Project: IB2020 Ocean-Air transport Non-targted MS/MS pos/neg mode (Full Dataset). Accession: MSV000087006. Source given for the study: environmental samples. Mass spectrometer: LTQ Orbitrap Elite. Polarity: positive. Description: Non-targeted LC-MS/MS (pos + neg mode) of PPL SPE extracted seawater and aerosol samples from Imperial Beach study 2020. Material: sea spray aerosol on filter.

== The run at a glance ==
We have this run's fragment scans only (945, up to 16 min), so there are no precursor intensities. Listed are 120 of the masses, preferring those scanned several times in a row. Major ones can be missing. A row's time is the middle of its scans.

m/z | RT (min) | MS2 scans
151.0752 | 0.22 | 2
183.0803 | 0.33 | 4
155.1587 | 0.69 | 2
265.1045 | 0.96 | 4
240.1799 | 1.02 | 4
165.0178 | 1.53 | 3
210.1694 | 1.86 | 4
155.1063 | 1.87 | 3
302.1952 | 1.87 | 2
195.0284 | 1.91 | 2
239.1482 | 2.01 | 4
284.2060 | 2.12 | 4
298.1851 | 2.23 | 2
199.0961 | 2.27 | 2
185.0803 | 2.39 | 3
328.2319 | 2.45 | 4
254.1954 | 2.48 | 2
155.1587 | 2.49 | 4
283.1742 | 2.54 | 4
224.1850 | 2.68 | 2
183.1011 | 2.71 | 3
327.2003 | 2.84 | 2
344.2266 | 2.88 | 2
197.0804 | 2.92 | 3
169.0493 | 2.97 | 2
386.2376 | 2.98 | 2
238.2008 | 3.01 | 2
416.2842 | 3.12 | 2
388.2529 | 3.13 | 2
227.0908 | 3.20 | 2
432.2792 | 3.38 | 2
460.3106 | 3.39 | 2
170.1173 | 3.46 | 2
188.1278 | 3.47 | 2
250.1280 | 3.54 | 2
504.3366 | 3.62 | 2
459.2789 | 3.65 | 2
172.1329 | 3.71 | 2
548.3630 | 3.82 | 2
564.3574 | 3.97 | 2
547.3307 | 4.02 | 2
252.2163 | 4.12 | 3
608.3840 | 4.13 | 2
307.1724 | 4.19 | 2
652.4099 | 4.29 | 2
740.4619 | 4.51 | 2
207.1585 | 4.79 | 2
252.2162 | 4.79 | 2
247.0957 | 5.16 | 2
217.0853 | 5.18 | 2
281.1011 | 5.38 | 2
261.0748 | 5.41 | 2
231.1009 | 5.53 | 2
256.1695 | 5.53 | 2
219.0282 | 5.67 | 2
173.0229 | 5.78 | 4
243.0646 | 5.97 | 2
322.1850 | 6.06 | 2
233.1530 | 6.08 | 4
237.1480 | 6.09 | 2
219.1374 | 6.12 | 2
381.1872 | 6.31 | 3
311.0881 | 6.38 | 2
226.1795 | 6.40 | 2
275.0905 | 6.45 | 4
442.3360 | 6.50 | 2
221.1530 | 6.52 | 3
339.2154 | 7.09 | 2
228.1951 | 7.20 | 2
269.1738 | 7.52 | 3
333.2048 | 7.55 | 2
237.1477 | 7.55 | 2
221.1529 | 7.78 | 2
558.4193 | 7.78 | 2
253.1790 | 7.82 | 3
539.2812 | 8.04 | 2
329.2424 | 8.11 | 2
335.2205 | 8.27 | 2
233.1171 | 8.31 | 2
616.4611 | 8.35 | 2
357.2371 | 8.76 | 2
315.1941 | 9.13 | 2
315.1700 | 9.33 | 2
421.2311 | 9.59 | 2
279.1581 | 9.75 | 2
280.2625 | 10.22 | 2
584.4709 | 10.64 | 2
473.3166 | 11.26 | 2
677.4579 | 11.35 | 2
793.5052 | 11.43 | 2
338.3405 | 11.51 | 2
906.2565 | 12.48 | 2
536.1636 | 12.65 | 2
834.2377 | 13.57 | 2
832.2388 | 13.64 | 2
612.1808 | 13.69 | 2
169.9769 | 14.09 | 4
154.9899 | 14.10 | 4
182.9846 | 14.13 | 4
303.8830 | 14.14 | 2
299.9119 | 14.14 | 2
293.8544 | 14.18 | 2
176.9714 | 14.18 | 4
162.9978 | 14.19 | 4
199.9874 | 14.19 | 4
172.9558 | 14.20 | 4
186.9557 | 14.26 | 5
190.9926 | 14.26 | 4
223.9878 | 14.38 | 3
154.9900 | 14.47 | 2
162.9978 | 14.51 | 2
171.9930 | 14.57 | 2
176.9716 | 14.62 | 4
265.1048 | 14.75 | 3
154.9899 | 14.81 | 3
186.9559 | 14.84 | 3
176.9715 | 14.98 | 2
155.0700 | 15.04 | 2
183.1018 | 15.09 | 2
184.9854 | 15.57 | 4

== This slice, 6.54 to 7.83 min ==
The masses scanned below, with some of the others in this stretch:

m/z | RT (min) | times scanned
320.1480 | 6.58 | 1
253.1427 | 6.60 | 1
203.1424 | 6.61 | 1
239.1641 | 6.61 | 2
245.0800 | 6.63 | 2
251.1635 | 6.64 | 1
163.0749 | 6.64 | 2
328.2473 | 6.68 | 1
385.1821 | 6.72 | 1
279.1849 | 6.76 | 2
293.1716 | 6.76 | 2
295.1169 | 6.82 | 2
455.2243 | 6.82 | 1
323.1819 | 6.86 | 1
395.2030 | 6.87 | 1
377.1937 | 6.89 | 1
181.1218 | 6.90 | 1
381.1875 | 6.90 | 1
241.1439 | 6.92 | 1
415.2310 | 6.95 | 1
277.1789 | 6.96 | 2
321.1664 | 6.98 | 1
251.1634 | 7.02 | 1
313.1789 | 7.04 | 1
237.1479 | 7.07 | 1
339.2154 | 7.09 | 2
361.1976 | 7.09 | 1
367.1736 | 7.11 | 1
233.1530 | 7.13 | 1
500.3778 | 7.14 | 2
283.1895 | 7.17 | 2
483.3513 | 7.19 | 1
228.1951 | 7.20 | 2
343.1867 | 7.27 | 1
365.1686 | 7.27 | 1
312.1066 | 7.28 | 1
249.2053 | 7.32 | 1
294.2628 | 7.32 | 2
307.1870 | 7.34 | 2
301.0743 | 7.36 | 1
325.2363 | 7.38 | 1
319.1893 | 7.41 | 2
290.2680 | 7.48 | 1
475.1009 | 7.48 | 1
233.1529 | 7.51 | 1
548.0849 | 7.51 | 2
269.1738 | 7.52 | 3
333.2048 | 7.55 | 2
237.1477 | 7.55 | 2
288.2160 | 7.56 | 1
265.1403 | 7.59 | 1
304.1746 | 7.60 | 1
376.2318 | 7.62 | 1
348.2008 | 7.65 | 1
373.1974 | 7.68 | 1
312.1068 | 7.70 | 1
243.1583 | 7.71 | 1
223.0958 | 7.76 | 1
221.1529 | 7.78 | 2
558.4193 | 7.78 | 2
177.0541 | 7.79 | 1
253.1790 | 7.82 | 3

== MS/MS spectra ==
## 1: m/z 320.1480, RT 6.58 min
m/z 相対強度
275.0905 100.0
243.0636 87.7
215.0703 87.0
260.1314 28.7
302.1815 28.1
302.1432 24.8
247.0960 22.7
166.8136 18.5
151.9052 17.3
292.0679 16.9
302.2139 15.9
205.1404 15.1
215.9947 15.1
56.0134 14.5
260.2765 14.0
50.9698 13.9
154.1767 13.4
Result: Tentative composition C17H22NO5+. A better scan would help confirm this.
Peaks: m/z 275.0905 C15H15O5+ | m/z 247.0960 C14H15O4+ | m/z 243.0636 C14H11O4+ | m/z 215.0703 C13H11O3+ | m/z 56.0134 C2H2NO+

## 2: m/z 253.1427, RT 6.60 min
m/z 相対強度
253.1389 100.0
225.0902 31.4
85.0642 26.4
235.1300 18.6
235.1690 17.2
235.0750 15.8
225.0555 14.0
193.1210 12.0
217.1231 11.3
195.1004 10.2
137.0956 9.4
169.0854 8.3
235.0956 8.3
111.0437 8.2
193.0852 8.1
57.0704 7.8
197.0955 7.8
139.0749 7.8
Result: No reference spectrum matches. Formula: undetermined. Mass differences fit C2H4O2 to 193.1210. Small ions: 169.0854 C9H13O3+, 139.0749 C8H11O2+, 137.0956 C9H13O+, 111.0437 C6H7O2+, 85.0642 C5H9O+.

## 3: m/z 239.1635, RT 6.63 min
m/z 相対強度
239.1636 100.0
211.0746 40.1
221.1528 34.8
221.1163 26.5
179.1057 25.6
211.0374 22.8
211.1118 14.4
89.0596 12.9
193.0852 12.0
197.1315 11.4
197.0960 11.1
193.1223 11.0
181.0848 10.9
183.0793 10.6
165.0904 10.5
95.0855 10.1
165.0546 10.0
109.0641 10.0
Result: Tentative composition C14H23O3+.
Peaks: m/z 239.1636 C14H23O3+ (precursor) | m/z 221.1528 C14H21O2+ | m/z 193.1223 C12H17O2+ | m/z 181.0848 C10H13O3+ | m/z 179.1057 C11H15O2+ | m/z 165.0904 C10H13O2+ | m/z 109.0641 C7H9O+ | m/z 95.0855 C7H11+

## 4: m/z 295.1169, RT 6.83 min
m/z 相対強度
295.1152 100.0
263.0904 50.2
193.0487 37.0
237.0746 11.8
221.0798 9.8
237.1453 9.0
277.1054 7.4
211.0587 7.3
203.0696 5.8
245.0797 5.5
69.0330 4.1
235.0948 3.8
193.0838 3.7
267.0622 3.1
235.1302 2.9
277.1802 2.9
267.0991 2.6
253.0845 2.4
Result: Likely formula C15H18O6 ([M+H]+, ion C15H19O6+).
Chance of each structure for C15H18O6 [M+H]+: Erinaceolactone G, COC(=O)CC(C)Cc1c(OC)cc2c(c1O)COC2=O, p=0.18 | COc1cc(O)c2c(c1)C1OC(C)(OC)CC1(O)CC2=O, p=0.03 | other, p=0.79
Peaks: m/z 295.1152 C15H19O6+ (precursor) | m/z 277.1054 C15H17O5+ | m/z 263.0904 C14H15O5+ | m/z 245.0797 C14H13O4+ | m/z 237.0746 C12H13O5+ | m/z 235.0948 C13H15O4+ | m/z 221.0798 C12H13O4+ | m/z 211.0587 C10H11O5+ | m/z 203.0696 C12H11O3+ | m/z 193.0487 C10H9O4+ | m/z 69.0330 C4H5O+

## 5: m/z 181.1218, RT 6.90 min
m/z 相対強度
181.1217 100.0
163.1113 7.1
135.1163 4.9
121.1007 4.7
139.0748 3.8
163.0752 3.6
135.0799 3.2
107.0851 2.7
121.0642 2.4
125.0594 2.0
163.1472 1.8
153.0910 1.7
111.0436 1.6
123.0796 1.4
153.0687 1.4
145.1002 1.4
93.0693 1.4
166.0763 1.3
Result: Ion formula C11H17O2+; adduct and structure open.
Peaks: m/z 181.1217 C11H17O2+ (precursor) | m/z 163.1113 C11H15O+ | m/z 153.0910 C9H13O2+ | m/z 145.1002 C11H13+ | m/z 139.0748 C8H11O2+ | m/z 135.1163 C10H15+ | m/z 135.0799 C9H11O+ | m/z 125.0594 C7H9O2+ | m/z 123.0796 C8H11O+ | m/z 121.1007 C9H13+ | m/z 121.0642 C8H9O+ | m/z 111.0436 C6H7O2+ | m/z 107.0851 C8H11+ | m/z 93.0693 C7H9+

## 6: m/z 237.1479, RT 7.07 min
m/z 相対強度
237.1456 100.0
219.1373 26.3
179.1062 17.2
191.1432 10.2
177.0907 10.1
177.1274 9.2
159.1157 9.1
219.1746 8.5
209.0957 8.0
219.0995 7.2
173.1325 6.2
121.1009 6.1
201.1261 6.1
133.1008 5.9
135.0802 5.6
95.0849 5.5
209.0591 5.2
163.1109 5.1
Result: Likely formula C14H20O3 ([M+H]+, ion C14H21O3+).
Peaks: m/z 237.1456 C14H21O3+ (precursor) | m/z 219.1373 C14H19O2+ | m/z 201.1261 C14H17O+ | m/z 191.1432 C13H19O+ | m/z 179.1062 C11H15O2+ | m/z 177.1274 C12H17O+ | m/z 177.0907 C11H13O2+ | m/z 173.1325 C13H17+ | m/z 163.1109 C11H15O+ | m/z 159.1157 C12H15+ | m/z 135.0802 C9H11O+ | m/z 133.1008 C10H13+ | m/z 121.1009 C9H13+ | m/z 95.0849 C7H11+

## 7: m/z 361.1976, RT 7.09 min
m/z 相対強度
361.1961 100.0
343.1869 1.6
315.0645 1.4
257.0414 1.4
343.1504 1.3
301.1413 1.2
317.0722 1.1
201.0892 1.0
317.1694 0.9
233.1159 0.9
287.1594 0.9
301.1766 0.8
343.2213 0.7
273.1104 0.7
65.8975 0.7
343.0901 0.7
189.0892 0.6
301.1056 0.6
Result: Tentative composition C19H30NaO5+.

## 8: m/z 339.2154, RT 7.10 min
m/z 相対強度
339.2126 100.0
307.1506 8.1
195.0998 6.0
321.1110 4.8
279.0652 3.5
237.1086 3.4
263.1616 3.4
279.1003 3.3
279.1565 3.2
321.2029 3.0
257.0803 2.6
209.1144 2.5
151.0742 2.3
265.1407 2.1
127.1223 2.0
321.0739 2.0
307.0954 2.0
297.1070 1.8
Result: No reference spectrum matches. Formula: undetermined. Small ions: 127.1223 C7H15N2+.

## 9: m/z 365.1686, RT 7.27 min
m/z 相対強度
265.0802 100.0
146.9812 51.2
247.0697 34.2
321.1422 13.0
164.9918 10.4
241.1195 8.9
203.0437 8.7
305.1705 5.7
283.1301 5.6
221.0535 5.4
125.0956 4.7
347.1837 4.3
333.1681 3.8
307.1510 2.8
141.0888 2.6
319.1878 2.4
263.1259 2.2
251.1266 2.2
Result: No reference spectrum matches. Ranked ion formulas (unconfirmed): C14H31NaO7P+ 0.37.

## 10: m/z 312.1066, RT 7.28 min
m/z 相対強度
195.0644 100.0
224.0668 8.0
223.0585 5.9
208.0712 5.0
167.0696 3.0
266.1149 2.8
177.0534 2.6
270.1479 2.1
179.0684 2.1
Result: Ion formula C14H18NO7+; adduct and structure open.
Peaks: m/z 223.0585 C11H11O5+ | m/z 195.0644 C10H11O4+

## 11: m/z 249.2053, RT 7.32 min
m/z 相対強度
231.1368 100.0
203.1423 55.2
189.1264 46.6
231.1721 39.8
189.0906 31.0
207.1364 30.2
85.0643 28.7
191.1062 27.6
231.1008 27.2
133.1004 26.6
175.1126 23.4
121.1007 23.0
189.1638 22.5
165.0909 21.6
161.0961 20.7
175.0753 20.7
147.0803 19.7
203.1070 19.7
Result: Tentative composition C13H29O4+. This spectrum alone may not be enough to confirm it.

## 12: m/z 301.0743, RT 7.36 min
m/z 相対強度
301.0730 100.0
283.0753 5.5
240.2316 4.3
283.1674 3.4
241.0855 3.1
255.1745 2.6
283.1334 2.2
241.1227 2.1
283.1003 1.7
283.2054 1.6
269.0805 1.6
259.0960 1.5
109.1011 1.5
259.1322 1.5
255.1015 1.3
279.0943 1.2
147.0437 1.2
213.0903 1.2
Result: Likely calcium adduct ion: CaC12H20NO3Cl+.

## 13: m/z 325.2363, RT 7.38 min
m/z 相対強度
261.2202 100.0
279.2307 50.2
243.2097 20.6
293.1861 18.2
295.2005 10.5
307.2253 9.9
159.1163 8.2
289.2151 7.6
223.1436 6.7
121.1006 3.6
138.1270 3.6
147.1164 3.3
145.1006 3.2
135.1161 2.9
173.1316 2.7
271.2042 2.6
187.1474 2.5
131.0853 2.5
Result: Likely formula C19H32O4 ([M+H]+, ion C19H33O4+).
Peaks: m/z 307.2253 C19H31O3+ | m/z 289.2151 C19H29O2+ | m/z 279.2307 C18H31O2+ | m/z 261.2202 C18H29O+ | m/z 243.2097 C18H27+ | m/z 159.1163 C12H15+

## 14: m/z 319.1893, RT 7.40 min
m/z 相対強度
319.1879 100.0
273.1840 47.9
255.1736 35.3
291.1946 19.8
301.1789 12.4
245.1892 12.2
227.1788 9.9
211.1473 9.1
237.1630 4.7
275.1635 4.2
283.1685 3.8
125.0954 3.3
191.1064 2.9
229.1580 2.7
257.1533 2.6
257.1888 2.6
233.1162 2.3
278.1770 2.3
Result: Ion formula C19H27O4+; adduct and structure open.
Peaks: m/z 319.1879 C19H27O4+ (precursor) | m/z 301.1789 C19H25O3+ | m/z 291.1946 C18H27O3+ | m/z 283.1685 C19H23O2+ | m/z 275.1635 C17H23O3+ | m/z 273.1840 C18H25O2+ | m/z 257.1888 C18H25O+ | m/z 257.1533 C17H21O2+ | m/z 255.1736 C18H23O+ | m/z 245.1892 C17H25O+ | m/z 237.1630 C18H21+ | m/z 233.1162 C14H17O3+ | m/z 229.1580 C16H21O+ | m/z 227.1788 C17H23+ | m/z 211.1473 C16H19+ | m/z 191.1064 C12H15O2+ | m/z 125.0954 C8H13O+

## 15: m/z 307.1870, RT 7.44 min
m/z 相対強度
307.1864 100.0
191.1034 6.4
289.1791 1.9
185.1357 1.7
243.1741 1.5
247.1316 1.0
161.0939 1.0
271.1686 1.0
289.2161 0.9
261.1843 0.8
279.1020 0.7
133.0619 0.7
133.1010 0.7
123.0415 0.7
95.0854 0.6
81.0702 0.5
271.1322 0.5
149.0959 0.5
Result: Tentative composition C16H28NaO4+.

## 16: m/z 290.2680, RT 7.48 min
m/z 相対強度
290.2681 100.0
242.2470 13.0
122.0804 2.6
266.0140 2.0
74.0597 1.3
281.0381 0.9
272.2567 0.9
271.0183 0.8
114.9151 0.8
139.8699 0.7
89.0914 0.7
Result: [M+H]+ of C16H35NO3; a weak lead is N,N-bis(2-hydroxyethyl)dodecan-1-amine oxide, CCCCCCCCCCCC[N+]([O-])(CCO)CCO or something close to it. Likely class: Organonitrogen compounds.
Peaks: m/z 290.2681 C16H36NO3+ (precursor) | m/z 272.2567 C16H34NO2+ | m/z 242.2470 C15H32NO+ | m/z 122.0804 C4H12NO3+ | m/z 74.0597 C3H8NO+

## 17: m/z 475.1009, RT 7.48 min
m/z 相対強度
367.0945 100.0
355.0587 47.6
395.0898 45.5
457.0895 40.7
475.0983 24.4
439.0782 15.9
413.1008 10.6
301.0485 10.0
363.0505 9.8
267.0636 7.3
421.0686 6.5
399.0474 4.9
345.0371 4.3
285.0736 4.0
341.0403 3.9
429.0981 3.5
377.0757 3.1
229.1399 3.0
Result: Ion formula C26H19O9+; adduct and structure open.
Peaks: m/z 475.0983 C26H19O9+ (precursor) | m/z 457.0895 C26H17O8+ | m/z 439.0782 C26H15O7+ | m/z 413.1008 C25H17O6+ | m/z 395.0898 C25H15O5+ | m/z 367.0945 C24H15O4+ | m/z 285.0736 C16H13O5+ | m/z 267.0636 C16H11O4+

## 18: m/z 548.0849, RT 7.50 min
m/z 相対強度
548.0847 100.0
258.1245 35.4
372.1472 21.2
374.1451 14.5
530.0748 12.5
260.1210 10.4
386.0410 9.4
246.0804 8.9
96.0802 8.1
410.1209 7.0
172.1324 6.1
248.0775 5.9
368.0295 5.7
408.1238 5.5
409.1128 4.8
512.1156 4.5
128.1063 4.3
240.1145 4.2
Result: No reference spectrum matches. Formula: undetermined. Mass differences fit H2O to 530.0748. Small ions: 172.1324 C9H18NO2+, 128.1063 C7H14NO+, 96.0802 C6H10N+.

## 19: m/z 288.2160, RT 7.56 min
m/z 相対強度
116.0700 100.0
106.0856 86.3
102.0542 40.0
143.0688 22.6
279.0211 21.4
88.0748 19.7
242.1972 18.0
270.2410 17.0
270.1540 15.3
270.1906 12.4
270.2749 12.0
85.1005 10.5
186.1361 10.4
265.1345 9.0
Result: Ion formula C15H30NO4+; adduct and structure open.
Peaks: m/z 143.0688 C7H11O3+ | m/z 116.0700 C5H10NO2+ | m/z 106.0856 C4H12NO2+ | m/z 102.0542 C4H8NO2+ | m/z 88.0748 C4H10NO+ | m/z 85.1005 C6H13+

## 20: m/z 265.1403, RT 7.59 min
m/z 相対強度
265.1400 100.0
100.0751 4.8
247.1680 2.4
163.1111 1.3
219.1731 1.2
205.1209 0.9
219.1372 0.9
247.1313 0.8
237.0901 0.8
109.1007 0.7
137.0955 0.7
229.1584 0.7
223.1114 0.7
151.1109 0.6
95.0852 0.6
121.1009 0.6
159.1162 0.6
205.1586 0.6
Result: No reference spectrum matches. Formula: undetermined. Small ions: 151.1109 C10H15O+, 137.0955 C9H13O+, 121.1009 C9H13+, 109.1007 C8H13+, 100.0751 C5H10NO+, 95.0852 C7H11+.

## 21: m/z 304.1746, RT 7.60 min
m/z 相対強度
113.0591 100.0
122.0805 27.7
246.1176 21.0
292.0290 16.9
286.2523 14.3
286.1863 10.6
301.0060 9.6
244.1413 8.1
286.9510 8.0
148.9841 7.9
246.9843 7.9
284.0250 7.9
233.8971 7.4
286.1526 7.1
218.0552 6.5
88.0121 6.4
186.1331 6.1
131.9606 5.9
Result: Tentative composition C14H26NO6+.
Peaks: m/z 122.0805 C4H12NO3+ | m/z 113.0591 C6H9O2+

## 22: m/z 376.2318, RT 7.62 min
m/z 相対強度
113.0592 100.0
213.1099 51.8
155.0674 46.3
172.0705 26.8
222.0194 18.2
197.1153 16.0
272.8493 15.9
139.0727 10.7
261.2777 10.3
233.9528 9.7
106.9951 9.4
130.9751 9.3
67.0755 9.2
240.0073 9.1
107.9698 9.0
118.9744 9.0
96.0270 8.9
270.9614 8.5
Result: Tentative composition C18H34NO7+. Another ion of the same compound would help confirm this.

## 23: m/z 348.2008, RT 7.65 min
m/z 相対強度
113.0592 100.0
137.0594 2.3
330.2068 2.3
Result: Tentative composition C16H30NO7+. A better scan would help confirm this.
Peaks: m/z 113.0592 C6H9O2+

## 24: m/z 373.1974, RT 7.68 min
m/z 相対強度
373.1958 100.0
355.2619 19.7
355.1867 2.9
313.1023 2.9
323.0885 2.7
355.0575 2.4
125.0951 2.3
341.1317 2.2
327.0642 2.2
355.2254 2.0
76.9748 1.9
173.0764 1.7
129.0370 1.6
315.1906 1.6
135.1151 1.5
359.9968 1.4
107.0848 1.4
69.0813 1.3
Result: Tentative composition C20H30NaO5+.

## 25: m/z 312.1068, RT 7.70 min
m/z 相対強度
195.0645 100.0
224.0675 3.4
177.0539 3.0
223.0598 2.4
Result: Ion formula C14H18NO7+; adduct and structure open.
Peaks: m/z 195.0645 C10H11O4+

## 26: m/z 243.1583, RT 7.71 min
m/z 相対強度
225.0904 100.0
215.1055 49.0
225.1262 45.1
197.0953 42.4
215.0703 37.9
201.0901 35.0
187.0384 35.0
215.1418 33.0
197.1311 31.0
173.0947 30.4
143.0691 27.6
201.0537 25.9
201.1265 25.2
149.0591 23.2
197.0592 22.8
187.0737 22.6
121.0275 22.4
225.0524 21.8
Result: Ion formula C13H23O4+; adduct and structure open. A better scan would help confirm this.

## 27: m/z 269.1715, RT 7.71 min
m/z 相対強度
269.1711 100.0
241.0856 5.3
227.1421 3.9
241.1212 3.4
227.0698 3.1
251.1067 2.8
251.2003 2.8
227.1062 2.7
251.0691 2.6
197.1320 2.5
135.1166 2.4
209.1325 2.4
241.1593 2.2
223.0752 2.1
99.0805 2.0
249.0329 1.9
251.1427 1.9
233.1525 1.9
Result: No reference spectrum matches. Formula: undetermined. Small ions: 99.0805 C6H11O+.

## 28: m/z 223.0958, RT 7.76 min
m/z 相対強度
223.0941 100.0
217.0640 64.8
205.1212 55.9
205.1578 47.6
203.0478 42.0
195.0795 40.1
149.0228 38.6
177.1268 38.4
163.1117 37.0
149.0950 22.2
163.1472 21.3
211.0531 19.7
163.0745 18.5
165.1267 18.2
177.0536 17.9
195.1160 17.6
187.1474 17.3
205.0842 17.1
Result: Likely formula C12H14O4 ([M+H]+, ion C12H15O4+).

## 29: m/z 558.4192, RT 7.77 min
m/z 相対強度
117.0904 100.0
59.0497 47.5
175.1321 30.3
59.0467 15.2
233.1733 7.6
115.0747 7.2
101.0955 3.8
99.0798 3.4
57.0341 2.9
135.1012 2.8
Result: Likely PPG (9), CC(O)COC(C)COC(C)COC(C)COC(C)COC(C)COC(C)COC(C)COC(C)CO (C27H56O10, [M+NH4]+). Likely class: Organooxygen compounds.
Chance of each structure for C27H56O10 [M+NH4]+: PPG (9), CC(O)COC(C)COC(C)COC(C)COC(C)COC(C)COC(C)COC(C)COC(C)CO, p=0.70 | other, p=0.30
Peaks: m/z 233.1733 C12H25O4+ | m/z 175.1321 C9H19O3+ | m/z 117.0904 C6H13O2+ | m/z 115.0747 C6H11O2+ | m/z 59.0497 C3H7O+

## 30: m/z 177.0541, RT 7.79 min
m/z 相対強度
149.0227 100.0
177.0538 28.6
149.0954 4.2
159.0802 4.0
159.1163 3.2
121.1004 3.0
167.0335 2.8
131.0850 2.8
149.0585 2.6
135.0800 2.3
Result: [M+H-H2O]+ of C10H10O4; best candidate, uncertain: Monoethyl phthalate, CCOC(=O)c1ccccc1C(=O)O.
Chance of each structure for C10H10O4 [M+H-H2O]+: Monoethyl phthalate, CCOC(=O)c1ccccc1C(=O)O, p=0.65 | other, p=0.35
Peaks: m/z 177.0538 C10H9O3+ (precursor) | m/z 149.0227 C8H5O3+

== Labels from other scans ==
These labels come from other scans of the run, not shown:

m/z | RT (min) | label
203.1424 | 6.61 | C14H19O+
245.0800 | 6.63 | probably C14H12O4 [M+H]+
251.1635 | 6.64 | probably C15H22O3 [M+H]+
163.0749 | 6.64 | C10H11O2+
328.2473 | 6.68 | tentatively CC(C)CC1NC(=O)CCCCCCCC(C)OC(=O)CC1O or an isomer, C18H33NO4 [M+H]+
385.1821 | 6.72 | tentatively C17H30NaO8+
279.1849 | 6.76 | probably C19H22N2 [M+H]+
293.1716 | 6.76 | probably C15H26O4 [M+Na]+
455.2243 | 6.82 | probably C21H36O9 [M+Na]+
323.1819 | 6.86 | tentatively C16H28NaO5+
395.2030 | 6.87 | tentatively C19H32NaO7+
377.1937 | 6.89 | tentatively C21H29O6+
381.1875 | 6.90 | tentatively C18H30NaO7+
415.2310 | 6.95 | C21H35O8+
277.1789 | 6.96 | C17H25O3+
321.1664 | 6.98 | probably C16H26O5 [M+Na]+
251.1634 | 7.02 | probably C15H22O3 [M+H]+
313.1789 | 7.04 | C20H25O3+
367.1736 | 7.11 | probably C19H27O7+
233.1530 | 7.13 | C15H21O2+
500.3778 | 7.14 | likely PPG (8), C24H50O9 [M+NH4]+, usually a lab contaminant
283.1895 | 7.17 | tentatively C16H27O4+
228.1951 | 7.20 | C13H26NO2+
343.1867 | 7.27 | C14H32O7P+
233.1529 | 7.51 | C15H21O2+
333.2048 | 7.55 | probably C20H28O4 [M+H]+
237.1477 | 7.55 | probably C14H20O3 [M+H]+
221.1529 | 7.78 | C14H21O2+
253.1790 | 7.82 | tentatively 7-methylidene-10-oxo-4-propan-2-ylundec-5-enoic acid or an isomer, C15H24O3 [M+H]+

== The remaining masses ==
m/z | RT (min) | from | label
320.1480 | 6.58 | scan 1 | tentatively C17H22NO5+
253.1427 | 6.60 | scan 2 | no label
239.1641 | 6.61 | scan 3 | tentatively C14H23O3+
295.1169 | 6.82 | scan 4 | probably C15H18O6 [M+H]+
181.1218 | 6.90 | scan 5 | C11H17O2+
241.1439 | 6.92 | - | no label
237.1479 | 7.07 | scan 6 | probably C14H20O3 [M+H]+
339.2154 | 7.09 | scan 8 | no label
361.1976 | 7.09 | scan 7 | tentatively C19H30NaO5+
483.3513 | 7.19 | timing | probably [M+H]+ of the molecule that gives 500.3778 (likely PPG (8)), usually a lab contaminant
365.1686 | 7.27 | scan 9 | no label
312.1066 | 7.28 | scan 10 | C14H18NO7+
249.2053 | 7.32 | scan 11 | tentatively C13H29O4+
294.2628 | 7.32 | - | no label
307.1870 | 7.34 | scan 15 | tentatively C16H28NaO4+
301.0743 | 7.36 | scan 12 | probably a calcium adduct ion
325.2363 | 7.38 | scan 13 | probably C19H32O4 [M+H]+
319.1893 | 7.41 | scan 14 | C19H27O4+
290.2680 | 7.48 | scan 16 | tentatively N,N-bis(2-hydroxyethyl)dodecan-1-amine oxide or an isomer, C16H35NO3 [M+H]+, usually a lab contaminant
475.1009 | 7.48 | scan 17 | C26H19O9+
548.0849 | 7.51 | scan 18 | no label
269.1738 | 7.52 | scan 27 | no label
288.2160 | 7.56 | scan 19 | C15H30NO4+
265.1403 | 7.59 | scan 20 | no label
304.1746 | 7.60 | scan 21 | tentatively C14H26NO6+
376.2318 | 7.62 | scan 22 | tentatively C18H34NO7+
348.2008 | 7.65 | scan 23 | tentatively C16H30NO7+
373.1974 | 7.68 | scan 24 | tentatively C20H30NaO5+
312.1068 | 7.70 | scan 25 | C14H18NO7+
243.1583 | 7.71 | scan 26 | probably C13H23O4+
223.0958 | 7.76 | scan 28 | probably C12H14O4 [M+H]+
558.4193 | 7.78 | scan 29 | likely PPG (9), C27H56O10 [M+NH4]+, usually a lab contaminant
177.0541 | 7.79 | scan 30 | tentatively Monoethyl phthalate, C10H10O4 [M+H-H2O]+, usually a lab contaminant

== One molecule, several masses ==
- At 7.14 min, 2 masses probably come from one molecule, likely PPG (8) (C24H50O9), usually a lab contaminant: 500.3778 [M+NH4]+ and 483.3513 [M+H]+.